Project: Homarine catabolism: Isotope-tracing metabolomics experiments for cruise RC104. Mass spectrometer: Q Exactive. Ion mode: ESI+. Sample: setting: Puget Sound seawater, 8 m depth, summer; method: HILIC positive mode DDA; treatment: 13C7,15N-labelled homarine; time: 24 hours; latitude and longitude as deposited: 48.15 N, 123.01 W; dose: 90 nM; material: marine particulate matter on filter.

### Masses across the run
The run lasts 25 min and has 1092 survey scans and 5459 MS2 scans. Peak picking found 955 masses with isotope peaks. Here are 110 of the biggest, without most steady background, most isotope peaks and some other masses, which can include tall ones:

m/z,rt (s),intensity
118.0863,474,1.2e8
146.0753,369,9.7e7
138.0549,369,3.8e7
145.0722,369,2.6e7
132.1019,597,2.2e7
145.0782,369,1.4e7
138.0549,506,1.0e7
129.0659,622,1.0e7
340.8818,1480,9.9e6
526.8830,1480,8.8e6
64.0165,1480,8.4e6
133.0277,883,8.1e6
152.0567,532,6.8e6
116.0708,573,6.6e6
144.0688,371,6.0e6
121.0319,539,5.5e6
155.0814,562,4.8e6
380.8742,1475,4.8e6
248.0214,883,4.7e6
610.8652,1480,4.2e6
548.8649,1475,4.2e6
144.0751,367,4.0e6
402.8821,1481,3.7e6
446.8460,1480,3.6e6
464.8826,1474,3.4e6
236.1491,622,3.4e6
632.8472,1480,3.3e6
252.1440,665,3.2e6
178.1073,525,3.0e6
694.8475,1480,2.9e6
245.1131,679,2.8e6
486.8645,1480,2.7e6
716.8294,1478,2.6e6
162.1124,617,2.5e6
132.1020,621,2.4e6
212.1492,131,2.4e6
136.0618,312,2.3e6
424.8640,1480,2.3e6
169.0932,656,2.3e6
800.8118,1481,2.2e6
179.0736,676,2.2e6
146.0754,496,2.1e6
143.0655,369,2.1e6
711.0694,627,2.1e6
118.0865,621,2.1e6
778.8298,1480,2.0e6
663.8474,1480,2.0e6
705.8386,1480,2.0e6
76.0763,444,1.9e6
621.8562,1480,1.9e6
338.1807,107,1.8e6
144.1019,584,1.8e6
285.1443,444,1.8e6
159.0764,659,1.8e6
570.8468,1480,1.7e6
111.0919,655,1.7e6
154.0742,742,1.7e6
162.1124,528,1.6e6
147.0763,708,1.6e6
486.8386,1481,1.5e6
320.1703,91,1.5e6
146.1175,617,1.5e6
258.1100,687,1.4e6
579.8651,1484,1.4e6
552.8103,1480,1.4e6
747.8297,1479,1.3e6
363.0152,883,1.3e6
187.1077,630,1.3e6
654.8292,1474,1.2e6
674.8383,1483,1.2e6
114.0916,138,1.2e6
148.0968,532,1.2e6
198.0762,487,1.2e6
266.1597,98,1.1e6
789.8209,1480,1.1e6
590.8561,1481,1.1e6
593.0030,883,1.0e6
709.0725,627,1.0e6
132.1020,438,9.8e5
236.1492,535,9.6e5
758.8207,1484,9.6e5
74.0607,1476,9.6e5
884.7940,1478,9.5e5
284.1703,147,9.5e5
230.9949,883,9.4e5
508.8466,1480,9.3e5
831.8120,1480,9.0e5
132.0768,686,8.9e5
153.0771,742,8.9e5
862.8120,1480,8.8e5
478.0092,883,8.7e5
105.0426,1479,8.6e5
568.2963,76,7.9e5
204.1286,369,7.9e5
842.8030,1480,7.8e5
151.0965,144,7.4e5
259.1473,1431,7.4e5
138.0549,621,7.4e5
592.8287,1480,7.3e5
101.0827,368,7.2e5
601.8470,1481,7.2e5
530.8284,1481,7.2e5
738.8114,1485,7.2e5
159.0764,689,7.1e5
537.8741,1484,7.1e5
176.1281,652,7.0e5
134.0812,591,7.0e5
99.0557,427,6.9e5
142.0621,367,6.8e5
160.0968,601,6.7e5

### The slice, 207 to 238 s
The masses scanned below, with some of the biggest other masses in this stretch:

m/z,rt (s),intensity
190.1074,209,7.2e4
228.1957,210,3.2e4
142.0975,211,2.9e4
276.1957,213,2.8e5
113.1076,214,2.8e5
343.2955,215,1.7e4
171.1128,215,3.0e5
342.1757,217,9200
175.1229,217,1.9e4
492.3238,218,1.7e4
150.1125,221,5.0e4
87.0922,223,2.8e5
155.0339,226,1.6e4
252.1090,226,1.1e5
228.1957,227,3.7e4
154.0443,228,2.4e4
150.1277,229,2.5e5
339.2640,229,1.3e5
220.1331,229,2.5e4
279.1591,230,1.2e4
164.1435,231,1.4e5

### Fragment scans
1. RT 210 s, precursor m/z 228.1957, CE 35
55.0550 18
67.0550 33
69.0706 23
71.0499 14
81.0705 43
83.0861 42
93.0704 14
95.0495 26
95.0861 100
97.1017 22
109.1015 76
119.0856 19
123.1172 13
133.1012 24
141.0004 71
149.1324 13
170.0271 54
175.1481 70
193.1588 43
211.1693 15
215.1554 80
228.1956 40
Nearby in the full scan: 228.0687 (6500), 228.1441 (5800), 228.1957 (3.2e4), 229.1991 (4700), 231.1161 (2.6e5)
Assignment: The ion is C13H26NO2+.
Peaks: 228.1956 C13H26NO2+ precursor; 211.1693 C13H23O2+ (loss of NH3); 193.1588 C13H21O+ (loss of H2O + NH3); 175.1481 C13H19+ (loss of 2 H2O + NH3); 149.1324 C11H17+; 133.1012 C10H13+; 123.1172 C9H15+ (loss of C4H11NO2); 119.0856 C9H11+; 109.1015 C8H13+ (loss of C5H13NO2); 97.1017 C7H13+ (loss of C6H13NO2); 95.0861 C7H11+ (loss of C6H15NO2); 95.0495 C6H7O+; 93.0704 C7H9+; 83.0861 C6H11+ (loss of C7H15NO2); 81.0705 C6H9+ (loss of C7H17NO2); 71.0499 C4H7O+ (loss of C9H19NO); 69.0706 C5H9+ (loss of C8H17NO2); 67.0550 C5H7+ (loss of C8H19NO2); 55.0550 C4H7+ (loss of C9H19NO2)

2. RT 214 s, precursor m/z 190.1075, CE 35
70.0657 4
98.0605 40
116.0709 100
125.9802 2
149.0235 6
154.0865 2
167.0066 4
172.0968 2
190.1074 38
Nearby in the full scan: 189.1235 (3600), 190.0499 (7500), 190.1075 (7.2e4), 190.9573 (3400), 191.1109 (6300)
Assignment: The ion is C8H16NO4+. Class: Carboxylic acids and derivatives.
Peaks: 190.1074 C8H16NO4+ precursor; 116.0709 C5H10NO2+ (loss of C3H6O2); 98.0605 C5H8NO+ (loss of C3H8O3)

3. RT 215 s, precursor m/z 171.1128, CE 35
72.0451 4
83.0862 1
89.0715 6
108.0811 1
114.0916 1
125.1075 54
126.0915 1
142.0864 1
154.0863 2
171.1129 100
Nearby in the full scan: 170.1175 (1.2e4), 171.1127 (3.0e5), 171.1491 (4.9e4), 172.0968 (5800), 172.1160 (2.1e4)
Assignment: C8H15N2O2+; most likely C8H14N2O2 as [M+H]+. No structure assigned. Class: Carboxylic acids and derivatives.
Peaks: 171.1129 C8H15N2O2+ precursor; 125.1075 C7H13N2+ (loss of CH2O2); 89.0715 C3H9N2O+ (loss of C5H6O); 72.0451 C3H6NO+ (loss of C5H9NO)

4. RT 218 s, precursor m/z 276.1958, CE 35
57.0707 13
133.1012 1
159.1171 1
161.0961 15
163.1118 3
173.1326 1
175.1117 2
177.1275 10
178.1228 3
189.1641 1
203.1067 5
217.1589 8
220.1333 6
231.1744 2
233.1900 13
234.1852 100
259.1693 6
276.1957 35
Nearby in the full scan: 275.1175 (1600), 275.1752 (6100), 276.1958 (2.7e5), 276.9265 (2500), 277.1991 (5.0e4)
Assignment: The ion is C17H26NO2+.
Peaks: 276.1957 C17H26NO2+ precursor; 259.1693 C17H23O2+ (loss of NH3); 234.1852 C15H24NO+ (loss of C2H2O); 233.1900 C16H25O+ (loss of HNCO); 220.1333 C13H18NO2+ (loss of C4H8); 217.1589 C15H21O+ (loss of C2H5NO); 203.1067 C13H15O2+ (loss of C4H11N); 177.1275 C12H17O+ (loss of C5H9NO); 161.0961 C11H13O+ (loss of C6H13NO); 57.0707 C4H9+
Candidates for C17H25NO2 [M+H]+, with the chance of each: CC(C)(C)c1cc(C2CC(=O)N2)cc(C(C)(C)C)c1O (in silico), p=10%; 3-(3,5-ditert-butyl-2-hydroxyphenyl)prop-2-enamide, CC(C)(C)c1cc(C=CC(N)=O)c(O)c(C(C)(C)C)c1, p=3%; none of these, p=87%

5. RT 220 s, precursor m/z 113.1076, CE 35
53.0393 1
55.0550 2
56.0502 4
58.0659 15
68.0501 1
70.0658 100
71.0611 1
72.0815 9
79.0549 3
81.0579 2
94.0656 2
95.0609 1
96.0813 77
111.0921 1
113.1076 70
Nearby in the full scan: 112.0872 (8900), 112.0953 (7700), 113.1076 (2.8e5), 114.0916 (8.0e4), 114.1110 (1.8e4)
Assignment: C6H13N2+; most likely C6H12N2 as [M+H]+. No structure assigned.
Peaks: 113.1076 C6H13N2+ precursor; 96.0813 C6H10N+ (loss of NH3); 72.0815 C4H10N+ (loss of C2H3N); 70.0658 C4H8N+ (loss of C2H5N); 58.0659 C3H8N+ (loss of C3H5N)

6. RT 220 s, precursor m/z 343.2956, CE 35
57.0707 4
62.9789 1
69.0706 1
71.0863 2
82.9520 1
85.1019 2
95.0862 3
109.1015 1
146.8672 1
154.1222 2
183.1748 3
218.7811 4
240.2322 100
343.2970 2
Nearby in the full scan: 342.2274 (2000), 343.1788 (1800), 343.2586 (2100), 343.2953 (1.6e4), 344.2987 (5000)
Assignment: Putatively Lauramidopropyl betaine (C19H39N2O3, [M]+): CCCCCCCCCCCC(=O)NCCC[N+](C)(C)CC(=O)O Chain isomers are possible.
Peaks: 343.2970 C19H39N2O3+ precursor; 240.2322 C15H30NO+ (loss of C4H9NO2); 109.1015 C8H13+; 95.0862 C7H11+; 85.1019 C6H13+; 71.0863 C5H11+; 57.0707 C4H9+

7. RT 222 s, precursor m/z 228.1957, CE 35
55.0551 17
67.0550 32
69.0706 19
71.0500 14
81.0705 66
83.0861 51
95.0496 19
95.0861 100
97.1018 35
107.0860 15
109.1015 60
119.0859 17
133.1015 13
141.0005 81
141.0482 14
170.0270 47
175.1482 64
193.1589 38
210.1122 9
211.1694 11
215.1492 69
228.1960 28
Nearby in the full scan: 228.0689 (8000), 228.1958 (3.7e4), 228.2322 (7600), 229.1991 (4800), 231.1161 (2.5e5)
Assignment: The ion is C13H26NO2+.
Peaks: 228.1960 C13H26NO2+ precursor; 211.1694 C13H23O2+ (loss of NH3); 193.1589 C13H21O+ (loss of H2O + NH3); 175.1482 C13H19+ (loss of 2 H2O + NH3); 133.1015 C10H13+; 119.0859 C9H11+; 109.1015 C8H13+ (loss of C5H13NO2); 107.0860 C8H11+; 97.1018 C7H13+ (loss of C6H13NO2); 95.0861 C7H11+ (loss of C6H15NO2); 95.0496 C6H7O+; 83.0861 C6H11+ (loss of C7H15NO2); 81.0705 C6H9+ (loss of C7H17NO2); 71.0500 C4H7O+ (loss of C9H19NO); 69.0706 C5H9+ (loss of C8H17NO2); 67.0550 C5H7+ (loss of C8H19NO2); 55.0551 C4H7+ (loss of C9H19NO2)

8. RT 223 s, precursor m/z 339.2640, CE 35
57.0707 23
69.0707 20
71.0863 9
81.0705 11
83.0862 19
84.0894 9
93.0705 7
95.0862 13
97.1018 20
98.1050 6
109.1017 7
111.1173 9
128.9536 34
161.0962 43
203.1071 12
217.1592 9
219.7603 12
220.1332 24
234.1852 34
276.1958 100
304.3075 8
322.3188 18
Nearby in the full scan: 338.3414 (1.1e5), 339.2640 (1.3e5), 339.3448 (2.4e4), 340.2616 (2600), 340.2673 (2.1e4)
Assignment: Ranked ion formulas (unconfirmed): C19H35N2O3+ 0.59. The first would be C19H34N2O3 as [M+H]+. If C19H35N2O3+: assigned ions: 276.1958 C17H26NO2+, 234.1852 C15H24NO+, 161.0962 C11H13O+, 111.1173 C8H15+, 109.1017 C8H13+, 97.1018 C7H13+, 95.0862 C7H11+, 93.0705 C7H9+, 83.0862 C6H11+, 81.0705 C6H9+, 71.0863 C5H11+, 69.0707 C5H9+, 57.0707 C4H9+. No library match.

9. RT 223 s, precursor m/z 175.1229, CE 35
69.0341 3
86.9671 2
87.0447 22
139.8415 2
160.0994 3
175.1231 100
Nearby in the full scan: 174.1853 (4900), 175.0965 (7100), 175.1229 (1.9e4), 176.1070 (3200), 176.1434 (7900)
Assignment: Ion formula probably C11H15N2+. A better scan would help confirm this.

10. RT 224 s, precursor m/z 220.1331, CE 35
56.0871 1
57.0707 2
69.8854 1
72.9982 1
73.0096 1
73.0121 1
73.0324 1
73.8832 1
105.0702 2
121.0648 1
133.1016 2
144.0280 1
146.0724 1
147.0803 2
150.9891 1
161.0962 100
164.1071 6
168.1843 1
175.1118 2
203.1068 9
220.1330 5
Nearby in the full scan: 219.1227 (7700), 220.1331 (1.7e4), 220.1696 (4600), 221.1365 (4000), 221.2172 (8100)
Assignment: The ion is C13H18NO2+.
Peaks: 220.1330 C13H18NO2+ precursor; 203.1068 C13H15O2+ (loss of NH3); 164.1071 C10H14NO+ (loss of C3H4O); 161.0962 C11H13O+ (loss of C2H5NO)

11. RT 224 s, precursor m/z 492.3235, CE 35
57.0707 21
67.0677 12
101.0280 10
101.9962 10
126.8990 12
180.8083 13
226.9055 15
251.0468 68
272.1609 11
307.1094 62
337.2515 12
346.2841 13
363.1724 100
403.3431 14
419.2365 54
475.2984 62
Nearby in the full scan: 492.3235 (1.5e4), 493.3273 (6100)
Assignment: C28H47NO4P+; most likely C28H43O4P as [M+NH4]+. No structure assigned. Class: Organic phosphoric acids and derivatives.
Peaks: 475.2984 C28H44O4P+ (loss of NH3); 419.2365 C24H36O4P+ (loss of C4H11N); 363.1724 C20H28O4P+ (loss of C8H19N); 337.2515 C17H38O4P+ (loss of C11H9N); 307.1094 C16H20O4P+ (loss of C12H27N); 251.0468 C12H12O4P+; 57.0707 C4H9+
Candidates for C28H43O4P [M+NH4]+, with the chance of each: bis(2,4-ditert-butylphenyl) hydrogen phosphate, CC(C)(C)c1ccc(OP(=O)(O)Oc2ccc(C(C)(C)C)cc2C(C)(C)C)c(C(C)(C)C)c1, p=53%; bis(2,6-ditert-butylphenyl) hydrogen phosphate, CC(C)(C)c1cccc(C(C)(C)C)c1OP(=O)(O)Oc1c(C(C)(C)C)cccc1C(C)(C)C, p=4%; bis(3,5-ditert-butylphenyl) hydrogen phosphate, CC(C)(C)c1cc(OP(=O)(O)Oc2cc(C(C)(C)C)cc(C(C)(C)C)c2)cc(C(C)(C)C)c1, p=3%; none of these, p=40%

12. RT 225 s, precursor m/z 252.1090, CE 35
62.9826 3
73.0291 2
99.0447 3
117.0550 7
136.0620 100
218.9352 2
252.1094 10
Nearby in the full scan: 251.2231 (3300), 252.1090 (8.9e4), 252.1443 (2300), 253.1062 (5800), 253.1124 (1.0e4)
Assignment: [M+H]+ of C10H13N5O3; best candidate, uncertain: Deoxyadenosine, Nc1ncnc2c1ncn2C1CC(O)C(CO)O1.
Peaks: 252.1094 C10H14N5O3+ precursor; 136.0620 C5H6N5+ (loss of C5H8O3); 117.0550 C5H9O3+ (loss of C5H5N5)
Candidates for C10H13N5O3 [M+H]+, with the chance of each: Deoxyadenosine, Nc1ncnc2c1ncn2C1CC(O)C(CO)O1, p=56%; 5'-deoxyadenosine, CC1OC(n2cnc3c(N)ncnc32)C(O)C1O, p=5%; none of these, p=39%

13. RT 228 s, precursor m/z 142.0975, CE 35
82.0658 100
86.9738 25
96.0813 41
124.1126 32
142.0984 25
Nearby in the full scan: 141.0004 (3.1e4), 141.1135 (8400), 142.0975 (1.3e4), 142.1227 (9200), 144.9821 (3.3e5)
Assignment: The ion is C6H12N3O+.
Peaks: 142.0984 C6H12N3O+ precursor; 82.0658 C5H8N+ (loss of CH4N2O)
Candidates for C6H11N3O [M+H]+, with the chance of each: 1-oxa-2,8,10-triazaspiro[4.5]dec-2-ene, C1=NOC2(C1)CCNCN2, p=31%; none of these, p=69%

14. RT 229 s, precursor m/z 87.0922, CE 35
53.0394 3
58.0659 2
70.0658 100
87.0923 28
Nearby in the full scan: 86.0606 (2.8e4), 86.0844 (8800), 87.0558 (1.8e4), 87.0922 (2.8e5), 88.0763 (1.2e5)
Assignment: C4H11N2+; most likely C4H10N2 as [M+H]+. No structure assigned.
Peaks: 87.0923 C4H11N2+ precursor; 70.0658 C4H8N+ (loss of NH3)
Candidates for C4H10N2 [M+H]+, with the chance of each: 2-methylprop-1-ene-1,1-diamine, CC(C)=C(N)N, p=11%; 1-imino-2-methylpropan-2-amine, CC(C)(N)C=N, p=4%; but-3-ene-1,1-diamine, C=CCC(N)N, p=4%; 2-(methylideneamino)propan-2-amine, C=NC(C)(C)N, p=4%; pyrrolidin-3-amine, NC1CCNC1, p=3%; none of these, p=74%

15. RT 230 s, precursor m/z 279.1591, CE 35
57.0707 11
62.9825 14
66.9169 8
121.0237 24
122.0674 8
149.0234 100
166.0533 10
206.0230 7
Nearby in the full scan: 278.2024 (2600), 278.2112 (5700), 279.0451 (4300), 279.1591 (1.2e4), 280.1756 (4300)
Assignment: The ion is C16H23O4+. Class: Benzene and substituted derivatives.
Peaks: 149.0234 C8H5O3+ (loss of C8H18O); 57.0707 C4H9+
Candidates for C16H22O4 [M+H]+, with the chance of each: O=C1CCC2(CC1)OOC1(O2)C2CC3CC(C2)CC1C3, p=30%; Dibutyl phthalate, CCCCOC(=O)c1ccccc1C(=O)OCCCC, p=21%; Diisobutyl phthalate, CC(C)COC(=O)c1ccccc1C(=O)OCC(C)C, p=13%; none of these, p=36%

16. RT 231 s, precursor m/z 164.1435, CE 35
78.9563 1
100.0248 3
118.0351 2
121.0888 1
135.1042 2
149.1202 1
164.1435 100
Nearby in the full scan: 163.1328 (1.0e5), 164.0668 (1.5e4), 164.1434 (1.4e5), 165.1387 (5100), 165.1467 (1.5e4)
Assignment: Ion formula probably C11H18N+.

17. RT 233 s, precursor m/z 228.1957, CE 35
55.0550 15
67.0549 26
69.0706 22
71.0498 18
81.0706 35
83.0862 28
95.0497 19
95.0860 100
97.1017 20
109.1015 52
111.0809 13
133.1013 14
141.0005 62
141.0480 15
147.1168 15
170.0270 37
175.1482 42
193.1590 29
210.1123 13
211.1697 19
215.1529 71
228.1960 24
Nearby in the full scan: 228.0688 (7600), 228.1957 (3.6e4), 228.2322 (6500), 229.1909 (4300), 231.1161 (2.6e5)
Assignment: The ion is C13H26NO2+.
Peaks: 228.1960 C13H26NO2+ precursor; 211.1697 C13H23O2+ (loss of NH3); 193.1590 C13H21O+ (loss of H2O + NH3); 175.1482 C13H19+ (loss of 2 H2O + NH3); 147.1168 C11H15+; 133.1013 C10H13+; 111.0809 C7H11O+ (loss of C6H15NO); 109.1015 C8H13+ (loss of C5H13NO2); 97.1017 C7H13+ (loss of C6H13NO2); 95.0860 C7H11+ (loss of C6H15NO2); 95.0497 C6H7O+; 83.0862 C6H11+ (loss of C7H15NO2); 81.0706 C6H9+ (loss of C7H17NO2); 71.0498 C4H7O+ (loss of C9H19NO); 69.0706 C5H9+ (loss of C8H17NO2); 67.0549 C5H7+ (loss of C8H19NO2); 55.0550 C4H7+ (loss of C9H19NO2)

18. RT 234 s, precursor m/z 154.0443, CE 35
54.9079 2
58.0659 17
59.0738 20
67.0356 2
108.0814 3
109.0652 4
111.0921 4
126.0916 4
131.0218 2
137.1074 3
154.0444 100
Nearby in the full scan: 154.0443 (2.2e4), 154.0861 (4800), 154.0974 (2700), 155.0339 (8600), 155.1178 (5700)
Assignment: Fragments with one fitting formula: 109.0652 C7H9O+. Formula: undetermined. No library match.

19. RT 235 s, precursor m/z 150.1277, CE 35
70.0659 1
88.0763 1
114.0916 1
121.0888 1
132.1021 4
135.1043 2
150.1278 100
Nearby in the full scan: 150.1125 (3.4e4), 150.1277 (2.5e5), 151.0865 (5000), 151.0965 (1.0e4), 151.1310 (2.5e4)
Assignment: The ion is C10H16N+.

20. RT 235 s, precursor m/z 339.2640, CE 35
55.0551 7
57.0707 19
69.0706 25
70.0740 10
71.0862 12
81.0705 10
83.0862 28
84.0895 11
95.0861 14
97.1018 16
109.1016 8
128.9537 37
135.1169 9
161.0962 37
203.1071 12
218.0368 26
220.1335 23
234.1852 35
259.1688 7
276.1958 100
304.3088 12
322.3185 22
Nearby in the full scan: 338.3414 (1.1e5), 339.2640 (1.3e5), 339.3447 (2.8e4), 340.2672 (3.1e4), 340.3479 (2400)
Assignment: Fragments with one fitting formula: 135.1169 C10H15+, 109.1016 C8H13+, 97.1018 C7H13+, 95.0861 C7H11+, 83.0862 C6H11+, 81.0705 C6H9+. Formula: undetermined. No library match.

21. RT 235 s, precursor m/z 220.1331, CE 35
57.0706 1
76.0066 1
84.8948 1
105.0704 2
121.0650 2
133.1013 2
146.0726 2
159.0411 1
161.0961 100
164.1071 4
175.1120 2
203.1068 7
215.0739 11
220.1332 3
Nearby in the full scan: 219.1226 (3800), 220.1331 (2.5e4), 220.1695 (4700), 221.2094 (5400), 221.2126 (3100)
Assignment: The ion is C13H18NO2+.
Peaks: 220.1332 C13H18NO2+ precursor; 203.1068 C13H15O2+ (loss of NH3); 164.1071 C10H14NO+ (loss of C3H4O); 161.0961 C11H13O+ (loss of C2H5NO)

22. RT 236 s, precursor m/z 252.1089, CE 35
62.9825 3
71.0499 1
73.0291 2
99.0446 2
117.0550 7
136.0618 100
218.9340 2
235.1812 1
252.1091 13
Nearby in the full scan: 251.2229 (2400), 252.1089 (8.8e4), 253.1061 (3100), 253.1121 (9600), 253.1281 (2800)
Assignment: Deoxyadenosine, C10H13N5O3, [M+H]+, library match (level 2). SMILES Nc1ncnc2c1ncn2C1CC(O)C(CO)O1.
Peaks: 252.1091 C10H14N5O3+ precursor; 136.0618 C5H6N5+ protonated adenine; 117.0550 C5H9O3+ (piece *C1CC(O)C(CO)O1); 99.0446 C5H7O2+ (loss of C5H7N5O); 73.0291 C3H5O2+ (loss of C7H9N5O); 71.0499 C4H7O+ (loss of C6H7N5O2)

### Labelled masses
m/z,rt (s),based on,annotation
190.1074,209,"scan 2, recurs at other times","C8H16NO4+ (perhaps background, or a peak's tail)"
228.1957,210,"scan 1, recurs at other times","C13H26NO2+ (perhaps background, or a peak's tail)"
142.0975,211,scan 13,C6H12N3O+
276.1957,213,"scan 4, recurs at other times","C17H26NO2+ (perhaps background, or a peak's tail)"
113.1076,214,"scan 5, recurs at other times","probably C6H12N2 [M+H]+ (perhaps background, or a peak's tail)"
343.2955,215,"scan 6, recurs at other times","putatively Lauramidopropyl betaine or an isomer, C19H39N2O3 [M]+, usually a lab contaminant (perhaps background, or a peak's tail)"
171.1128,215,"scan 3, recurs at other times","probably C8H14N2O2 [M+H]+ (perhaps background, or a peak's tail)"
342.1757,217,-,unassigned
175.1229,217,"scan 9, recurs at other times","tentatively C11H15N2+ (perhaps background, or a peak's tail)"
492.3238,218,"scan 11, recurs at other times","probably C28H43O4P [M+NH4]+ (perhaps background, or a peak's tail)"
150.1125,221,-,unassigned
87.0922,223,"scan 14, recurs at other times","probably C4H10N2 [M+H]+ (perhaps background, or a peak's tail)"
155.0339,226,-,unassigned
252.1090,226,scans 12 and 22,"putatively Deoxyadenosine, C10H13N5O3 [M+H]+"
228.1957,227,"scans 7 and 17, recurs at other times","C13H26NO2+ (perhaps background, or a peak's tail)"
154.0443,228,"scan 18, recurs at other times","unassigned (perhaps background, or a peak's tail)"
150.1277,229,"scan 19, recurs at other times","probably C10H16N+ (perhaps background, or a peak's tail)"
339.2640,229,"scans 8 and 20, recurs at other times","unassigned (perhaps background, or a peak's tail)"
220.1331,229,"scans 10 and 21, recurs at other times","C13H18NO2+ (perhaps background, or a peak's tail)"
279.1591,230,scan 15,C16H23O4+
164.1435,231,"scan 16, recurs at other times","tentatively C11H18N+ (perhaps background, or a peak's tail)"